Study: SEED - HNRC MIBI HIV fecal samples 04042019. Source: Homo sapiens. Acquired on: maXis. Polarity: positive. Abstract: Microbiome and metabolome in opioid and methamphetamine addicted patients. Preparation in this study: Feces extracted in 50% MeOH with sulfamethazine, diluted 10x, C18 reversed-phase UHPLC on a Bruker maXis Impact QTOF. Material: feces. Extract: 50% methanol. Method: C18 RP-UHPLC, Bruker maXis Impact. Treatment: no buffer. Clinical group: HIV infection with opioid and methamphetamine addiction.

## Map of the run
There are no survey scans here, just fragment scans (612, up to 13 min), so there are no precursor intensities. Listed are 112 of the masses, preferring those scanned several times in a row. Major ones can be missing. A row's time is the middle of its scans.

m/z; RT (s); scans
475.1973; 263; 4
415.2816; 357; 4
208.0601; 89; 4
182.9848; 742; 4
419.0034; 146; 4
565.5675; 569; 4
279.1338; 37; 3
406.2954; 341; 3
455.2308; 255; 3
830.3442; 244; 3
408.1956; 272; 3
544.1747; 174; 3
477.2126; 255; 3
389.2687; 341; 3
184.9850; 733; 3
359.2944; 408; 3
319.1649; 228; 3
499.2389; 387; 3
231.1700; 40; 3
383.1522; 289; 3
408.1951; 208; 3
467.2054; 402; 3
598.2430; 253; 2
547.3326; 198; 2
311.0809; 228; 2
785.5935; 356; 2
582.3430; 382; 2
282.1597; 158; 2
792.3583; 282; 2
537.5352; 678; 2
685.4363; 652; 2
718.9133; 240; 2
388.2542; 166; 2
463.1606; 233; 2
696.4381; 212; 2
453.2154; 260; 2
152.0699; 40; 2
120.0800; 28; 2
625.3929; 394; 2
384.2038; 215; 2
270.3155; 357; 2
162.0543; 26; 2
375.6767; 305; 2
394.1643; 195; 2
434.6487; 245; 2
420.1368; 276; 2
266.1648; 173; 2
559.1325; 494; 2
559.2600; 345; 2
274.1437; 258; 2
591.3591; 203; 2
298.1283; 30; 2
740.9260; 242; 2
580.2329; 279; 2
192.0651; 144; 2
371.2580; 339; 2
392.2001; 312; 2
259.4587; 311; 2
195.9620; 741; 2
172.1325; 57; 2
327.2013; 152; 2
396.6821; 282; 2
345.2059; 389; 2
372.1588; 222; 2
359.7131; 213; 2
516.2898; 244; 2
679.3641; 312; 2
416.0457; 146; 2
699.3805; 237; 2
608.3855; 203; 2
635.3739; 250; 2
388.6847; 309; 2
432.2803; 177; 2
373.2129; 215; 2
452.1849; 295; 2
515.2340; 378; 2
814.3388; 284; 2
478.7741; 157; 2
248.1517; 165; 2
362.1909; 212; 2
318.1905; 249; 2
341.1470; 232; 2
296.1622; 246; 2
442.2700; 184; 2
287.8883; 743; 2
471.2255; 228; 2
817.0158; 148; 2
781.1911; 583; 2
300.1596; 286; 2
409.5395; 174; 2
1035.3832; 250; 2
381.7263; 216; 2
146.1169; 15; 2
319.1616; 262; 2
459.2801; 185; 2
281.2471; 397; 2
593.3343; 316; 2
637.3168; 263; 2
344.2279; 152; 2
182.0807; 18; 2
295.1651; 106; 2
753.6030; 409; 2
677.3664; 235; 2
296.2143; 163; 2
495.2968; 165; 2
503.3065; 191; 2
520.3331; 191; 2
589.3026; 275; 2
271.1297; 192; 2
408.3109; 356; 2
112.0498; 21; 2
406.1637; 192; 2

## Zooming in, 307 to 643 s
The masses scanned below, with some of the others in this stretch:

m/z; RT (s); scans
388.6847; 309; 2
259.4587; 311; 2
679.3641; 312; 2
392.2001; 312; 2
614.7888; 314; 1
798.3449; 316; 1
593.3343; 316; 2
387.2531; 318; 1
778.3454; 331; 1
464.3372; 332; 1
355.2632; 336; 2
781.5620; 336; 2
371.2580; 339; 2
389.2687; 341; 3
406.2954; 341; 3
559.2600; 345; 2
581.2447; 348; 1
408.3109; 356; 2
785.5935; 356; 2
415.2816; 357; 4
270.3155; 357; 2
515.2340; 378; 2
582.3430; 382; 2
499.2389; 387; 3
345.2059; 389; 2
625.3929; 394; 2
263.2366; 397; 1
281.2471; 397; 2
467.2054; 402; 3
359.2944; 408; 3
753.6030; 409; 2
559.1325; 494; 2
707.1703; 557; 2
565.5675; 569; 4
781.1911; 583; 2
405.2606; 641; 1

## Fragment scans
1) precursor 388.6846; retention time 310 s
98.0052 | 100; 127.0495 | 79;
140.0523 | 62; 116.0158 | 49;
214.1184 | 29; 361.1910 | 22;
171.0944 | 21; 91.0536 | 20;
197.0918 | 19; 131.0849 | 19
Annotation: Small ions: 131.0849 C10H11+, 127.0495 C5H7N2O2+, 91.0536 C7H7+. Commonly read as 91.0536 (benzyl or tropylium), though other structures fit.

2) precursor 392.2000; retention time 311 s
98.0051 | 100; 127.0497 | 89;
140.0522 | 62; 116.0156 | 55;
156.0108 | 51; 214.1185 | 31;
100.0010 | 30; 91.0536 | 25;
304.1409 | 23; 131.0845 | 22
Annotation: [M+H]+ of C20H29N3O3S; best candidate, uncertain: CC(C)CN(CC(O)C(N)Cc1ccccc1)S(=O)(=O)c1ccc(N)cc1. This scan alone may not settle the call.
Peak assignments:
  91.0536 C7H7+
  98.0051 C4H4NS+
  116.0156 C4H6NOS+
  127.0497 C5H7N2O2+
  131.0845 C10H11+
  140.0522 C7H10NS+
  156.0108 C6H6NO2S+
  214.1185 C9H16N3O3+
Ranked candidates for C20H29N3O3S [M+H]+:
  CC(C)CN(CC(O)C(N)Cc1ccccc1)S(=O)(=O)c1ccc(N)cc1, p=67%
  not listed, p=33%

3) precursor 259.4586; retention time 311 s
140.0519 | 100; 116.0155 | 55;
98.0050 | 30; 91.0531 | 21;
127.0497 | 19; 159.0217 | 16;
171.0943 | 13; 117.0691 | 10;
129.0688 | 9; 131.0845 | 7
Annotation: Unknown.

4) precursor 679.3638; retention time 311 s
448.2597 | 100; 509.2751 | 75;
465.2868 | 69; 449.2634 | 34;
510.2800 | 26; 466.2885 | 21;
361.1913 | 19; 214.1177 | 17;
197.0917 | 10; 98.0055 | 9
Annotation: Tentatively CC(C)c1nc(CN(C)C(=O)NC(CCN2CCOCC2)C(=O)NC(CCC(Cc2ccccc2)NC(=O)O)Cc2ccccc2)cs1 or a related isomer (C36H50N6O5S, [M+H]+).
Peak assignments:
  98.0055 C4H4NS+
  197.0917 C9H13N2O3+
  214.1177 C9H16N3O3+
Ranked candidates for C36H50N6O5S [M+H]+:
  CC(C)c1nc(CN(C)C(=O)NC(CCN2CCOCC2)C(=O)NC(CCC(Cc2ccccc2)NC(=O)O)Cc2ccccc2)cs1, p=39%
  not listed, p=61%

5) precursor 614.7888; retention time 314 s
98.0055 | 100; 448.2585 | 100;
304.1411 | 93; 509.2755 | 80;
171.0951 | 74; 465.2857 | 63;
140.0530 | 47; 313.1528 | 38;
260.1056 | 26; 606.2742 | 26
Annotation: Unknown.

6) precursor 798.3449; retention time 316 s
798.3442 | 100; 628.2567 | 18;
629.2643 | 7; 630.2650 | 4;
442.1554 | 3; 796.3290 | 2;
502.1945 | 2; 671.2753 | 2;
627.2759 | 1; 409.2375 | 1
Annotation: Tentatively Cobicistat, CC(C)c1nc(CN(C)C(=O)NC(CCN2CCOCC2)C(=O)NC(CCC(Cc2ccccc2)NC(=O)OCc2cncs2)Cc2ccccc2)cs1 or a related isomer (C40H53N7O5S2, [M+Na]+).
Ranked candidates for C40H53N7O5S2 [M+Na]+:
  Cobicistat, CC(C)c1nc(CN(C)C(=O)NC(CCN2CCOCC2)C(=O)NC(CCC(Cc2ccccc2)NC(=O)OCc2cncs2)Cc2ccccc2)cs1, p=46%
  not listed, p=54%

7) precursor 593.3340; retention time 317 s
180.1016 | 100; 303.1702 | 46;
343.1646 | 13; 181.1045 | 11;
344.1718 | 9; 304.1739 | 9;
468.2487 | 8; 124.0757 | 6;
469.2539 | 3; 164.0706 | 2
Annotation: [M+H]+ of C33H44N4O6; best candidate, uncertain: Urobilinogen, CCC1=C(C)C(Cc2[nH]c(Cc3[nH]c(CC4NC(=O)C(C)=C4CC)c(C)c3CCC(=O)O)c(CCC(=O)O)c2C)NC1=O.
Peak assignments:
  124.0757 C7H10NO+
  180.1016 C10H14NO2+
  303.1702 C17H23N2O3+
  343.1646 C19H23N2O4+
Ranked candidates for C33H44N4O6 [M+H]+:
  Urobilinogen, CCC1=C(C)C(Cc2[nH]c(Cc3[nH]c(CC4NC(=O)C(C)=C4CC)c(C)c3CCC(=O)O)c(CCC(=O)O)c2C)NC1=O, p=65%
  CCC1=C(C)C(Cc2[nH]c(Cc3[nH]c(CC4NC(=O)C(CC)=C4C)c(C)c3CCC(=O)O)c(CCC(=O)O)c2C)NC1=O, p=6%
  not listed, p=29%

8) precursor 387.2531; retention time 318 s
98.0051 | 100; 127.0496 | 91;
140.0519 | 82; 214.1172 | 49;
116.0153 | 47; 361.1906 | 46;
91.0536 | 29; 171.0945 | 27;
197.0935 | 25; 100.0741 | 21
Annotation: Small ions: 127.0496 C5H7N2O2+, 91.0536 C7H7+. Commonly read as 91.0536 (benzyl or tropylium), though other structures fit.

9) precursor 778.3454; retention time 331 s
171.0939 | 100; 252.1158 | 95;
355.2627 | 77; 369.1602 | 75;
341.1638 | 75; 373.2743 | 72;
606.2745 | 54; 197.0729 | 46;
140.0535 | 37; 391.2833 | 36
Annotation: Ion formula probably C39H52N7O6S2+. This scan alone may not settle the call.
Peak assignments:
  171.0939 C8H15N2S+
  197.0729 C9H13N2OS+
  252.1158 C12H18N3OS+

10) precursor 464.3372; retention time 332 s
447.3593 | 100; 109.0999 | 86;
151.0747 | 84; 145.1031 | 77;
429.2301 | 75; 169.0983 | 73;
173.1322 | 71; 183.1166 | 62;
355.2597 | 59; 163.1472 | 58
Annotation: Ion formula probably C27H46NO5+.
Peak assignments:
  109.0999 C8H13+
  151.0747 C9H11O2+
  163.1472 C12H19+
  173.1322 C13H17+
  183.1166 C14H15+
  355.2597 C24H35O2+

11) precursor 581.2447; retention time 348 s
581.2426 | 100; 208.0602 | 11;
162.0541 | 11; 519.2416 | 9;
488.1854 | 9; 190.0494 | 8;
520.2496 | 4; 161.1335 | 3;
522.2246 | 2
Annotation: Likely formula C33H35FN2O5 ([M+Na]+, ion C33H35FN2NaO5+). This scan alone may not settle the call.
Peak assignments:
  161.1335 C9H18FO+
  162.0541 C9H8NO2+
  488.1854 C29H27FNO5+ (C4H8NNa lost)
  519.2416 C32H33FN2NaO2+ (CH2O3 lost)
  581.2426 precursor

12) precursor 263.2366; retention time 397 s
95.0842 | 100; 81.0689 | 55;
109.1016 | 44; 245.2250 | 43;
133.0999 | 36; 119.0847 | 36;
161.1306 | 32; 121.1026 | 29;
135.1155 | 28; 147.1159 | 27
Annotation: Composition C18H31O+; not identified further.
Peak assignments:
  81.0689 C6H9+
  95.0842 C7H11+
  109.1016 C8H13+
  119.0847 C9H11+
  133.0999 C10H13+
  135.1155 C10H15+
  147.1159 C11H15+
  245.2250 C18H29+ (H2O lost)

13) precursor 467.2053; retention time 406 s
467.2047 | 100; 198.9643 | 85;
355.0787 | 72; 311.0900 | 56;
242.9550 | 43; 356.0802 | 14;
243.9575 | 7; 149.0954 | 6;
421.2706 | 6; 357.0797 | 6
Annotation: Candidate ion formulas, none certain: C19H35N2O9S+ 0.23.

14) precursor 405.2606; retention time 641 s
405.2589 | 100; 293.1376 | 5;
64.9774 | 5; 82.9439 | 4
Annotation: Ion formula probably C22H38NaO5+.

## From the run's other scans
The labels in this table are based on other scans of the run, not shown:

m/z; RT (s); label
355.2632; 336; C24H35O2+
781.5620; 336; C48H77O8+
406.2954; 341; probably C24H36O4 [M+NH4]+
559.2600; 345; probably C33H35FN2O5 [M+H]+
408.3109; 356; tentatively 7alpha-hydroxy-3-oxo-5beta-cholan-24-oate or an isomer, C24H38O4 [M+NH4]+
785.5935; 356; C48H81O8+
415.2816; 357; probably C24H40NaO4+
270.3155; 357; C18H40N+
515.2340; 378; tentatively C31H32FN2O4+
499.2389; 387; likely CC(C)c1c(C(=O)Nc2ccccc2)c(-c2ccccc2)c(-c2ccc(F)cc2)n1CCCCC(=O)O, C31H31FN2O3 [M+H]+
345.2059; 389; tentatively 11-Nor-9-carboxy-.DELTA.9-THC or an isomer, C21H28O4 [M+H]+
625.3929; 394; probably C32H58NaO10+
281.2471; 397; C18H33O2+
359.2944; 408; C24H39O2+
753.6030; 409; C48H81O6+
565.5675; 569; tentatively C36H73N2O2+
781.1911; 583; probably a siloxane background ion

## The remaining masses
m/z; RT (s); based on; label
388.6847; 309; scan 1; unknown
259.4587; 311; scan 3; unknown
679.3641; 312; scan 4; tentatively CC(C)c1nc(CN(C)C(=O)NC(CCN2CCOCC2)C(=O)NC(CCC(Cc2ccccc2)NC(=O)O)Cc2ccccc2)cs1 or an isomer, C36H50N6O5S [M+H]+
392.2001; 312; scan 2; tentatively CC(C)CN(CC(O)C(N)Cc1ccccc1)S(=O)(=O)c1ccc(N)cc1, C20H29N3O3S [M+H]+
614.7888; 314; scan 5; unknown
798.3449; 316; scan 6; tentatively Cobicistat or an isomer, C40H53N7O5S2 [M+Na]+
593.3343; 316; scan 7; tentatively Urobilinogen, C33H44N4O6 [M+H]+
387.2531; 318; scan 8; unknown
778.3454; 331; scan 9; tentatively C39H52N7O6S2+
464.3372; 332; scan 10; tentatively C27H46NO5+
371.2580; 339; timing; probably [M+H-H2O]+ of the molecule that gives 406.2954 (C24H36O4)
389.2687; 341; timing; probably [M+H]+ of the molecule that gives 406.2954 (C24H36O4)
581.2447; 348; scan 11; probably C33H35FN2O5 [M+Na]+
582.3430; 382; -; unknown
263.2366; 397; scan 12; C18H31O+
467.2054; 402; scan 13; unknown
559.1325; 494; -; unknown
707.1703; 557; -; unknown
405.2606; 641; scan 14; tentatively C22H38NaO5+

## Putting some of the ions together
- At 341 s, 3 masses probably come from one molecule, C24H36O4: 406.2954 [M+NH4]+, 389.2687 [M+H]+ and 371.2580 [M+H-H2O]+.